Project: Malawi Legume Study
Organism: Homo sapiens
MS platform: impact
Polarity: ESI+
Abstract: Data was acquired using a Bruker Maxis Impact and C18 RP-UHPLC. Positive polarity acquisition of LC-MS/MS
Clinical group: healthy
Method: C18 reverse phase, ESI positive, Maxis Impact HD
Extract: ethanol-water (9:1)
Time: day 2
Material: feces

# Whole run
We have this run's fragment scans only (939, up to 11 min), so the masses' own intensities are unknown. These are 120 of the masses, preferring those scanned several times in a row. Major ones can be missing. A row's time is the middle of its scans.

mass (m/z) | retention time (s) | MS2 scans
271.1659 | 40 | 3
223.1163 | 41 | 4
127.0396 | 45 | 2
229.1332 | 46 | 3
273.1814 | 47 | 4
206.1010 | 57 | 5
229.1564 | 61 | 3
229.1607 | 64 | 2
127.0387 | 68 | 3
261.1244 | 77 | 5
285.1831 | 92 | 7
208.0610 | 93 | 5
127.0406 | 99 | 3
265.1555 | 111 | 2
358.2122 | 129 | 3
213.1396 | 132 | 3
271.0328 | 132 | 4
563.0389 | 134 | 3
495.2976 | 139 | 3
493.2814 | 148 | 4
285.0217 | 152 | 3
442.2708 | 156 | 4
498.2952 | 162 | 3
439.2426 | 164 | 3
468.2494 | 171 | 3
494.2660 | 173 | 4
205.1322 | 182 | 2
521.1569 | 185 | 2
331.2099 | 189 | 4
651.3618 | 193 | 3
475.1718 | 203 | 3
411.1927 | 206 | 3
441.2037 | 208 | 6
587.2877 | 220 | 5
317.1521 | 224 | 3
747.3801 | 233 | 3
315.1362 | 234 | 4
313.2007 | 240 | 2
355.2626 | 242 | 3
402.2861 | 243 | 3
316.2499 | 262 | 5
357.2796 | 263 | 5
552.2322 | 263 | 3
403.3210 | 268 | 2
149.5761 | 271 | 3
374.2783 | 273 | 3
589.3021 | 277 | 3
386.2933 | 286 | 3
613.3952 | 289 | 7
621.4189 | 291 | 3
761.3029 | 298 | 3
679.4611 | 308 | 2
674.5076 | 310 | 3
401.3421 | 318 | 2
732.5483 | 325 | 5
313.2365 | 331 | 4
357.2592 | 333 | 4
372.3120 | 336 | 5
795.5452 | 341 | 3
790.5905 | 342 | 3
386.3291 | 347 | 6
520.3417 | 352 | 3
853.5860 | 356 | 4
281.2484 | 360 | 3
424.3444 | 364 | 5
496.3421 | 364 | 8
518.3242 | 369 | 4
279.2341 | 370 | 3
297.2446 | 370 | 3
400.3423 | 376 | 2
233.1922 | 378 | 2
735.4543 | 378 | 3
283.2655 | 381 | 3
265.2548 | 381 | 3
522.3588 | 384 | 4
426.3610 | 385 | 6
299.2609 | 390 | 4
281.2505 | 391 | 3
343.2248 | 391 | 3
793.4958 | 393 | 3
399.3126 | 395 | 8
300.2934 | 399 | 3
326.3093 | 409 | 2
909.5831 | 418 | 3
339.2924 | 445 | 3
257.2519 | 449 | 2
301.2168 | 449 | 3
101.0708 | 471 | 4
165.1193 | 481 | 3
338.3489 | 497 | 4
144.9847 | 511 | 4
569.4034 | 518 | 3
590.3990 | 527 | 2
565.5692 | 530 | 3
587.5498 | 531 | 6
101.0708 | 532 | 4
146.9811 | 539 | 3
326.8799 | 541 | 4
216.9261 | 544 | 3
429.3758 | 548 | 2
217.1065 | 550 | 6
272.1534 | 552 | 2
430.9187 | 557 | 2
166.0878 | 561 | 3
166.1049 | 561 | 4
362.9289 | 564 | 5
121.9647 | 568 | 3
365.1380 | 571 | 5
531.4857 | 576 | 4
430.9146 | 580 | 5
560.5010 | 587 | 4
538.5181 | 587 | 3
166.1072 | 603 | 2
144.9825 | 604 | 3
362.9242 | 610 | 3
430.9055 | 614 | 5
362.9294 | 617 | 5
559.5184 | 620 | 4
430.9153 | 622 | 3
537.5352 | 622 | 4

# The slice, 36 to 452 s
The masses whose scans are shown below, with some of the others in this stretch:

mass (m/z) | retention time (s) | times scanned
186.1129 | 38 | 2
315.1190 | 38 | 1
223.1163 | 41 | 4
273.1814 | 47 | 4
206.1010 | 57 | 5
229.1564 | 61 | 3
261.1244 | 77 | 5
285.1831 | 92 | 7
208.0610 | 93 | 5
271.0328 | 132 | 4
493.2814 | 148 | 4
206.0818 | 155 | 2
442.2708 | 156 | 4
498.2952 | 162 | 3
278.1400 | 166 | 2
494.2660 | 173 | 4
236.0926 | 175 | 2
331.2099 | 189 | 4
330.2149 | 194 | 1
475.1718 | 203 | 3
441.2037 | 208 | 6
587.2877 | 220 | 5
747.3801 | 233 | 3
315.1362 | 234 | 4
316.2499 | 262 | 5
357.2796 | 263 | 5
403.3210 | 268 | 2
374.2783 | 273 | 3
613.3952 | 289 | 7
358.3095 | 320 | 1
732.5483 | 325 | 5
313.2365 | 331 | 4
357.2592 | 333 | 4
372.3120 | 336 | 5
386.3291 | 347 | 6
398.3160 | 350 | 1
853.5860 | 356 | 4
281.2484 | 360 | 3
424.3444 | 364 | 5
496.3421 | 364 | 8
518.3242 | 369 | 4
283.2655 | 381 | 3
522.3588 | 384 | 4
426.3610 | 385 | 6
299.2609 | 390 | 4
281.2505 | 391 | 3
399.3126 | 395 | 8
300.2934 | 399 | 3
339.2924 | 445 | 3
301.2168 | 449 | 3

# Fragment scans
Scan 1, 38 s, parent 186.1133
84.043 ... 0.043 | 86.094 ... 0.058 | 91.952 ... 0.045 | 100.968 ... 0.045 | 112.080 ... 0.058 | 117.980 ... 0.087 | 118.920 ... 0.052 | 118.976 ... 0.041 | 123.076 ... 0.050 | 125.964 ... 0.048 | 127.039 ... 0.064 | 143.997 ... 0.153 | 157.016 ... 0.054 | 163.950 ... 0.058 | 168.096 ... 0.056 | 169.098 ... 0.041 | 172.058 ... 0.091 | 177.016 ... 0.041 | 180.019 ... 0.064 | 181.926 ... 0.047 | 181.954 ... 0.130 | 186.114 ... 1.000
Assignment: Ion formula probably C9H16NO3+. This scan alone may not settle the call.

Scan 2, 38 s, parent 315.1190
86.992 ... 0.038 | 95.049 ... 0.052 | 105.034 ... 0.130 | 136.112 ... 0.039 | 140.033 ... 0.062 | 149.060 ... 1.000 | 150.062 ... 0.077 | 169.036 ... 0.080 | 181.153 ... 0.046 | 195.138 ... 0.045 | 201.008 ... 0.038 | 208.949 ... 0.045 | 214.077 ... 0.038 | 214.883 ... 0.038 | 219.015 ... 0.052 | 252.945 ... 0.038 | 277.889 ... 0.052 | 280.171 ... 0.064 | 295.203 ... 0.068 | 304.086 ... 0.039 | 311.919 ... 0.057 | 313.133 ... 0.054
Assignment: Tentative formulas, best first: C13H19N2O7+, score 0.17. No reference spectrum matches.

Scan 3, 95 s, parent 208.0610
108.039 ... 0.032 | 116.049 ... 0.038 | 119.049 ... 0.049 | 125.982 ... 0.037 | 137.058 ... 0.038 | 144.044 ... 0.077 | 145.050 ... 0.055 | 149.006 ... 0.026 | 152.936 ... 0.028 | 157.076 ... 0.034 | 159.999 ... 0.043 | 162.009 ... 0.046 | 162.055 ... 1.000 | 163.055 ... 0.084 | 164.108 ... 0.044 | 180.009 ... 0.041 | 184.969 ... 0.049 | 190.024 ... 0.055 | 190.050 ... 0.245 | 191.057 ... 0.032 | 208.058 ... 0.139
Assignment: C10H10NO4+; most likely C10H9NO4 as [M+H]+. No structure assigned. Confidence 0.94.
Peak assignments: 119.049 = C8H7O+ | 144.044 = C9H6NO+ | 162.055 = C9H8NO2+ | 190.050 = C10H8NO3+
Candidates for C10H9NO4 [M+H]+, with the chance of each: 2-(6-hydroxy-2-oxo-1,3-dihydroindol-3-yl)acetic acid, O=C(O)CC1C(=O)Nc2cc(O)ccc21 0.08 | 2-(7-hydroxy-2-oxo-1,3-dihydroindol-3-yl)acetic acid, O=C(O)CC1C(=O)Nc2c(O)cccc21 0.07 | 2-(5-hydroxy-2-oxo-1,3-dihydroindol-3-yl)acetic acid, O=C(O)CC1C(=O)Nc2ccc(O)cc21 (in silico) 0.05 | other 0.80

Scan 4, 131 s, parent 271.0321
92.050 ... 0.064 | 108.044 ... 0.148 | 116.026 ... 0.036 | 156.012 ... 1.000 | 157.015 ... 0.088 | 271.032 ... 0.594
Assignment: [M+H]+, C9H10N4O2S2, Cc1nnc(NS(=O)(=O)c2ccc(N)cc2)s1, sulfamethizole [level 2]. (Benzene and substituted derivatives).
Peak assignments: 92.050 = C6H6N+ (piece *c1ccc(N)cc1) | 108.044 = C6H6NO+ | 156.012 = C6H6NO2S+ (piece *S(=O)(=O)c1ccc(N)cc1) | 271.032 = C9H11N4O2S2+ (precursor)

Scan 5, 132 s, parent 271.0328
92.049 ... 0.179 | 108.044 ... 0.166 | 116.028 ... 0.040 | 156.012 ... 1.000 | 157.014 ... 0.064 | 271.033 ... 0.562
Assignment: Putatively sulfamethizole (C9H10N4O2S2, [M+H]+): Cc1nnc(NS(=O)(=O)c2ccc(N)cc2)s1. Belongs to Benzene and substituted derivatives.
Peak assignments: 92.049 = C6H6N+ (piece *c1ccc(N)cc1) | 108.044 = C6H6NO+ | 116.028 = C3H6N3S+ | 156.012 = C6H6NO2S+ (piece *S(=O)(=O)c1ccc(N)cc1) | 271.033 = C9H11N4O2S2+ (precursor)

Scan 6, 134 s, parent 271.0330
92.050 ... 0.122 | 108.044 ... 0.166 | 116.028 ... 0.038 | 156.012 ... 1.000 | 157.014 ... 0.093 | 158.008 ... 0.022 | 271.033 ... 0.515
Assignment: C9H10N4O2S2, seen as [M+H]+. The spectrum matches sulfamethizole, Cc1nnc(NS(=O)(=O)c2ccc(N)cc2)s1 (MSI level 2). Belongs to Benzene and substituted derivatives.
Peak assignments: 92.050 = C6H6N+ (piece *c1ccc(N)cc1) | 108.044 = C6H6NO+ | 116.028 = C3H6N3S+ | 156.012 = C6H6NO2S+ (piece *S(=O)(=O)c1ccc(N)cc1) | 158.008 = C6H8NS2+ | 271.033 = C9H11N4O2S2+ (precursor)

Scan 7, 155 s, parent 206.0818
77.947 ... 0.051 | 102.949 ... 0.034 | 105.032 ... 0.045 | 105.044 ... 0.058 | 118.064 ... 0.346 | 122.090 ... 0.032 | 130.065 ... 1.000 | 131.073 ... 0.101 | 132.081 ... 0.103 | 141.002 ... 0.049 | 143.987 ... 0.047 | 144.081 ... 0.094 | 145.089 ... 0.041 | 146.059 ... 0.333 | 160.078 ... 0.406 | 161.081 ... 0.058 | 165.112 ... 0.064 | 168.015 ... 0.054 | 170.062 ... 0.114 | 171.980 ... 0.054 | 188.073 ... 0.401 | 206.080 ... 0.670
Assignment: Neutral formula C11H11NO3 ([M+H]+); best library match Indolelactic acid, SMILES O=C(O)C(O)Cc1c[nH]c2ccccc12. Class: Organoheterocyclic compounds > Indoles and derivatives.
Peak assignments: 118.064 = C8H8N+ (piece *c1c[nH]c2ccccc12) | 130.065 = C9H8N+ indolylmethyl (quinolinium) | 132.081 = C9H10N+ (piece *Cc1c[nH]c2ccccc12) | 144.081 = C10H10N+ | 146.059 = C9H8NO+ | 206.080 = C11H12NO3+ (precursor)

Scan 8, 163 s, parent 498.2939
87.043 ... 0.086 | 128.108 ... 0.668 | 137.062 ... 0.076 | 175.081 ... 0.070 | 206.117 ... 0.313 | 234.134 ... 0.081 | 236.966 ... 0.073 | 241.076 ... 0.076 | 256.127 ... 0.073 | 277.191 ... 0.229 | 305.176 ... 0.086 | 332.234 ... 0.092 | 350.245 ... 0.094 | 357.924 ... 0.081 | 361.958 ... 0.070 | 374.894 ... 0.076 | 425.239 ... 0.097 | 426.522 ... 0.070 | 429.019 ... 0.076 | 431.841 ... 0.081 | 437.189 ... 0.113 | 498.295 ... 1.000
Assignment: Fragments with one fitting formula: 128.108 C7H14NO+. No confident formula. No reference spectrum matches.

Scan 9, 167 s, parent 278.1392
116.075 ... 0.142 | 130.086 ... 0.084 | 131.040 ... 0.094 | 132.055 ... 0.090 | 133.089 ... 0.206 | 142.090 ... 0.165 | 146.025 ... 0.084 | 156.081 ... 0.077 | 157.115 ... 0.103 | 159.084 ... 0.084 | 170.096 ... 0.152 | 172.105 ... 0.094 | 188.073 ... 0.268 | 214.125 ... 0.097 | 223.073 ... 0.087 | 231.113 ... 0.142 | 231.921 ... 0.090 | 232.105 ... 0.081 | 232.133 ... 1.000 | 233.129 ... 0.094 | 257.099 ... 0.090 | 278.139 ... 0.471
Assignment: C15H20NO4+; most likely C15H19NO4 as [M+H]+. No structure assigned. Confidence 0.92.
Peak assignments: 130.086 = C6H12NO2+ | 156.081 = C11H10N+ | 170.096 = C12H12N+ | 232.133 = C14H18NO2+ | 278.139 = C15H20NO4+ (precursor)

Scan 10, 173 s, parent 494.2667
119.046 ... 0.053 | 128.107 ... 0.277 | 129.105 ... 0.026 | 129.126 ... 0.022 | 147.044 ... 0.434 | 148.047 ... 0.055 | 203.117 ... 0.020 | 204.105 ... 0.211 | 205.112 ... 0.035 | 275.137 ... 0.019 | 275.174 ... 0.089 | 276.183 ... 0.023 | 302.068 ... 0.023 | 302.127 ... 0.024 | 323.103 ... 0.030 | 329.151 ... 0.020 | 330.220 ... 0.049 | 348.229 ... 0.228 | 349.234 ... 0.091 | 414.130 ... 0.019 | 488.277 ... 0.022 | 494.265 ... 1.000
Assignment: C28H36N3O5+; most likely C28H35N3O5 as [M+H]+. No structure assigned. Confidence 0.94.
Peak assignments: 119.046 = C3H7N2O3+ | 128.107 = C7H14NO+ | 147.044 = C9H7O2+ | 203.117 = C12H15N2O+ | 275.137 = C15H19N2O3+ | 275.174 = C16H23N2O2+ | 323.103 = C18H15N2O4+ | 329.151 = C18H21N2O4+ | 348.229 = C19H30N3O3+ | 494.265 = C28H36N3O5+ (precursor)

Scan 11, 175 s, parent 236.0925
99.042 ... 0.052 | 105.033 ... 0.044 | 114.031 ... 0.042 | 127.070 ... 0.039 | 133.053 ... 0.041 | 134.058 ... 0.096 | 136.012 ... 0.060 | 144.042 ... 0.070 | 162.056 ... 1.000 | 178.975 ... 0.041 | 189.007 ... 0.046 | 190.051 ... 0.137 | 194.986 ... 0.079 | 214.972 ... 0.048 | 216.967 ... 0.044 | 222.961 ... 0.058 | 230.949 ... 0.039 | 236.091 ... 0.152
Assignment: C12H14NO4+; most likely C12H13NO4 as [M+H]+. No structure assigned. Confidence 0.92.
Peak assignments: 105.033 = C7H5O+ | 162.056 = C9H8NO2+ | 190.051 = C10H8NO3+ | 236.091 = C12H14NO4+ (precursor)

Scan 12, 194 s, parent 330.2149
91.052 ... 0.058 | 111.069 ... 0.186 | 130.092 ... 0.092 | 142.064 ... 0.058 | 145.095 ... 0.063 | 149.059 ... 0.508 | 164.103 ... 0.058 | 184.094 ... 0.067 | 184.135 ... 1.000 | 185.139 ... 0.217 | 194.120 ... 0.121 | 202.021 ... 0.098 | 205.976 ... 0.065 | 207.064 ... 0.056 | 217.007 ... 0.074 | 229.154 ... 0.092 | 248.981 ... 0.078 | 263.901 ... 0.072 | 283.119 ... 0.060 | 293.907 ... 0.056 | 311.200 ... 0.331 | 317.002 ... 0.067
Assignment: No confident formula. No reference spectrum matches.

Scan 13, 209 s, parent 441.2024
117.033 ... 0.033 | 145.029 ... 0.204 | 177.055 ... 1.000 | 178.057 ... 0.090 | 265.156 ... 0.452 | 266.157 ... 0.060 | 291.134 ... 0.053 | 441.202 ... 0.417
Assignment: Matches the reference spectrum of Diferuloyl putrescine. Formula C24H28N2O6, ion [M+H]+, structure COc1cc(C=CC(=O)NCCCCNC(=O)C=Cc2ccc(O)c(OC)c2)ccc1O. Compound class: Phenols.
Peak assignments: 117.033 = C8H5O+ | 145.029 = C9H5O2+ | 177.055 = C10H9O3+ feruloyl acylium | 265.156 = C14H21N2O3+ (piece *NCCCCNC(=O)C=Cc1ccc(O)c(OC)c1) | 291.134 = C15H19N2O4+ (piece *C(=O)NCCCCNC(=O)C=Cc1ccc(O)c(OC)c1) | 441.202 = C24H29N2O6+ (precursor)

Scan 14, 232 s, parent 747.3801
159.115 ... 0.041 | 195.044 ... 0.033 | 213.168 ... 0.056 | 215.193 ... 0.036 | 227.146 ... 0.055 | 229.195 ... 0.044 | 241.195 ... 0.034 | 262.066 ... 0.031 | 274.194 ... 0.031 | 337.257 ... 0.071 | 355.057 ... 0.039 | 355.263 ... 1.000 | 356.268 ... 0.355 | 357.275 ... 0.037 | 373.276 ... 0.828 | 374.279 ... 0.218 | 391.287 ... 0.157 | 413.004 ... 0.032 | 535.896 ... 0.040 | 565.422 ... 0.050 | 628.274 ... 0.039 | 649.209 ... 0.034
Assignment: C36H59O16+; most likely C36H58O16 as [M+H]+. No structure assigned. Confidence 0.95. Class: Steroids and steroid derivatives.
Peak assignments: 229.195 = C17H25+ | 337.257 = C17H37O6+ | 355.263 = C24H35O2+ | 373.276 = C24H37O3+ | 391.287 = C24H39O4+
Candidates for C36H58O16 [M+H]+, with the chance of each: CC(CCC(=O)O)C1CCC2C3C(O)CC4CC(OC5OC(C(=O)O)C(OC6OC(CO)C(O)C(O)C6O)C(O)C5O)CCC4(C)C3CC(O)C12C (in silico) 0.09 | CC(CCC(=O)O)C1CCC2C3C(O)CC4CC(OC5OC(C(=O)O)C(O)C(OC6OC(CO)C(O)C(O)C6O)C5O)CCC4(C)C3CC(O)C12C (in silico) 0.07 | other 0.84

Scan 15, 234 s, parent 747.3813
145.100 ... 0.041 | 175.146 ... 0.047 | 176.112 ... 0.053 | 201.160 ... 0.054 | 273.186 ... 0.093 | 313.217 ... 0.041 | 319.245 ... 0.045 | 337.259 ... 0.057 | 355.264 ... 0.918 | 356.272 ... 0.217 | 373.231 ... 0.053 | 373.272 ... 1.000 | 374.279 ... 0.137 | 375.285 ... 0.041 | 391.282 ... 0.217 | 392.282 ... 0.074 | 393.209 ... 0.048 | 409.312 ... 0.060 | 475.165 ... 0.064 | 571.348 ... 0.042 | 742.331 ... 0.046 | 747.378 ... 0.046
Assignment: C36H59O16+; most likely C36H58O16 as [M+H]+. No structure assigned. Confidence 0.94. Class: Steroids and steroid derivatives.
Peak assignments: 273.186 = C18H25O2+ | 313.217 = C21H29O2+ | 337.259 = C17H37O6+ | 355.264 = C24H35O2+ | 373.272 = C24H37O3+ | 391.282 = C24H39O4+ | 409.312 = C28H41O2+ | 475.165 = C17H31O15+ | 571.348 = C30H51O10+ | 747.378 = C36H59O16+ (precursor)
Candidates for C36H58O16 [M+H]+, with the chance of each: CC(CCC(=O)O)C1CCC2C3C(O)CC4CC(OC5OC(C(=O)O)C(OC6OC(CO)C(O)C(O)C6O)C(O)C5O)CCC4(C)C3CC(O)C12C (in silico) 0.09 | CC(CCC(=O)O)C1CCC2C3C(O)CC4CC(OC5OC(C(=O)O)C(O)C(OC6OC(CO)C(O)C(O)C6O)C5O)CCC4(C)C3CC(O)C12C (in silico) 0.07 | other 0.84

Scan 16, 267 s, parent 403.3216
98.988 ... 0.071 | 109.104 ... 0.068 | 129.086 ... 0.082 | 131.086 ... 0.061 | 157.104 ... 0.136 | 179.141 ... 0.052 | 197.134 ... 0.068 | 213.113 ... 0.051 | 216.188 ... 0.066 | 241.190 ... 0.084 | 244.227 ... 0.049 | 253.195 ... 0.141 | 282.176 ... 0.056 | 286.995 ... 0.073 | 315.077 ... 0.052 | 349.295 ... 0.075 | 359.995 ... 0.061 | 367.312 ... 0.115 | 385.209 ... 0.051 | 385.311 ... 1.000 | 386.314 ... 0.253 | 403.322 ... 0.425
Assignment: The ion is C26H43O3+. Confidence 0.92.
Peak assignments: 131.086 = C10H11+ | 197.134 = C15H17+ | 385.311 = C26H41O2+ | 403.322 = C26H43O3+ (precursor)

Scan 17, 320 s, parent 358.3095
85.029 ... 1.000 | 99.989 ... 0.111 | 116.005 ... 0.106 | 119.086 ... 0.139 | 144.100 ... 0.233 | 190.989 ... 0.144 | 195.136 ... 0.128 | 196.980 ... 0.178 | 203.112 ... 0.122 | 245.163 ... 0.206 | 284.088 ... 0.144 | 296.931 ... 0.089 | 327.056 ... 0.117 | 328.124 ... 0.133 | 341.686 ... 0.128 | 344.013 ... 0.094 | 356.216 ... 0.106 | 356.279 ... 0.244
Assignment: Fragments with one fitting formula: 119.086 C9H11+, 85.029 C4H5O2+. No confident formula. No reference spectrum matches.

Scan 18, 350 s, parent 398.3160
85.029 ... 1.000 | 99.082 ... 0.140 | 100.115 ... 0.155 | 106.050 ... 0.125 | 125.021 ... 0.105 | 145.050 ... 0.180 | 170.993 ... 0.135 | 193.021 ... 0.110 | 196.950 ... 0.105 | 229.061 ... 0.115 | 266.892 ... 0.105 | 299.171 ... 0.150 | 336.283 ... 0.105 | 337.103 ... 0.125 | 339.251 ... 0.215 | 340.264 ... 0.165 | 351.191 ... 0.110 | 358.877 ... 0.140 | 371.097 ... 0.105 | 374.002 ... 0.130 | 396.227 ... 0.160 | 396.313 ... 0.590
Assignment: Fragments with one fitting formula: 106.050 C3H8NO3+, 85.029 C4H5O2+. No confident formula. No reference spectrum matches.

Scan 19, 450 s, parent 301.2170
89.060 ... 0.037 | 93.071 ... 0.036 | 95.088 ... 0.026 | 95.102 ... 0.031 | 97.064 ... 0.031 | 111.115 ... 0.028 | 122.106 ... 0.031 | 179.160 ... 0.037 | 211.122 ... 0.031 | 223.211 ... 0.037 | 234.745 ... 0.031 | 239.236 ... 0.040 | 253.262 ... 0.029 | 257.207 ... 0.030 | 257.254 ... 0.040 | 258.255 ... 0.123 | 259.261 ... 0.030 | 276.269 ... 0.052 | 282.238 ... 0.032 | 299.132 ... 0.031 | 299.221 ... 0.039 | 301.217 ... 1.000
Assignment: Ion formula probably C20H29O2+.

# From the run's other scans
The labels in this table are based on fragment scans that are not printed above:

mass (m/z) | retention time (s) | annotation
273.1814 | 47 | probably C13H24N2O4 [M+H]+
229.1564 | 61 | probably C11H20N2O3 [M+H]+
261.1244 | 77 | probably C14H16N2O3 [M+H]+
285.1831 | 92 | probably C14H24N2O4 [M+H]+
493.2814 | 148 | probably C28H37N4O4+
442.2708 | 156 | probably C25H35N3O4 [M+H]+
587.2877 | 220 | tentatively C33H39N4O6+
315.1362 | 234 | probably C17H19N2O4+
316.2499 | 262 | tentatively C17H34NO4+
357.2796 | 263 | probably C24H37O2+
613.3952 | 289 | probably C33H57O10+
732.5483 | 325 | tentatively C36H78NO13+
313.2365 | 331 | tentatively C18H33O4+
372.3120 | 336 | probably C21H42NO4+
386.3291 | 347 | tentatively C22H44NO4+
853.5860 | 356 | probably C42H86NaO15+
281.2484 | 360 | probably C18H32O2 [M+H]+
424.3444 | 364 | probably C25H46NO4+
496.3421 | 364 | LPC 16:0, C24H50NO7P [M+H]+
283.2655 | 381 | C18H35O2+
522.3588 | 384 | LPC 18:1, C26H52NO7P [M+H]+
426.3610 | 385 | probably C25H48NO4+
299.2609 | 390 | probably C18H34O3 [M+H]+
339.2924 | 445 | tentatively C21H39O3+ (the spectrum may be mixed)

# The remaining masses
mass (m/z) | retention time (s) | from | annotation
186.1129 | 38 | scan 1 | tentatively C9H16NO3+
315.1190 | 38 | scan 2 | unlabelled
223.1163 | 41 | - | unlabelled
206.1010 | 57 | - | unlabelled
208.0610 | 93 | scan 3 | probably C10H9NO4 [M+H]+
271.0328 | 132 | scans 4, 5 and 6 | putatively sulfamethizole, C9H10N4O2S2 [M+H]+, often an added standard
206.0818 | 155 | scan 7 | putatively Indolelactic acid, C11H11NO3 [M+H]+
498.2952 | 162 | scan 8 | unlabelled
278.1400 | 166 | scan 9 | probably C15H19NO4 [M+H]+
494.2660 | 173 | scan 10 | probably C28H35N3O5 [M+H]+
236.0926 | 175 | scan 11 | probably C12H13NO4 [M+H]+
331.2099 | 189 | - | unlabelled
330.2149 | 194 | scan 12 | unlabelled
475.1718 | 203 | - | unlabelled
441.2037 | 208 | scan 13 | putatively Diferuloyl putrescine, C24H28N2O6 [M+H]+
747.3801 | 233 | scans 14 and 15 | probably C36H58O16 [M+H]+
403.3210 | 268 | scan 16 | C26H43O3+
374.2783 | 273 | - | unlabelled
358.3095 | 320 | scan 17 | unlabelled
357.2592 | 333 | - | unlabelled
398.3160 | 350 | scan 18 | unlabelled
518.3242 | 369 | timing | probably [M+Na]+ of the molecule that gives 496.3421 (LPC 16:0)
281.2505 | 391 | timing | probably [M+H-H2O]+ of the molecule that gives 299.2609 (C18H34O3)
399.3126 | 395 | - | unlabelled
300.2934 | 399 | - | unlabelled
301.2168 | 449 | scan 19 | tentatively C20H29O2+

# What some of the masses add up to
- At 364 s, 2 masses probably come from one molecule, LPC 16:0 (C24H50NO7P): 496.3421 [M+H]+ and 518.3242 [M+Na]+.
- At 390 s, 2 masses probably come from one molecule, C18H34O3: 299.2609 [M+H]+ and 281.2505 [M+H-H2O]+.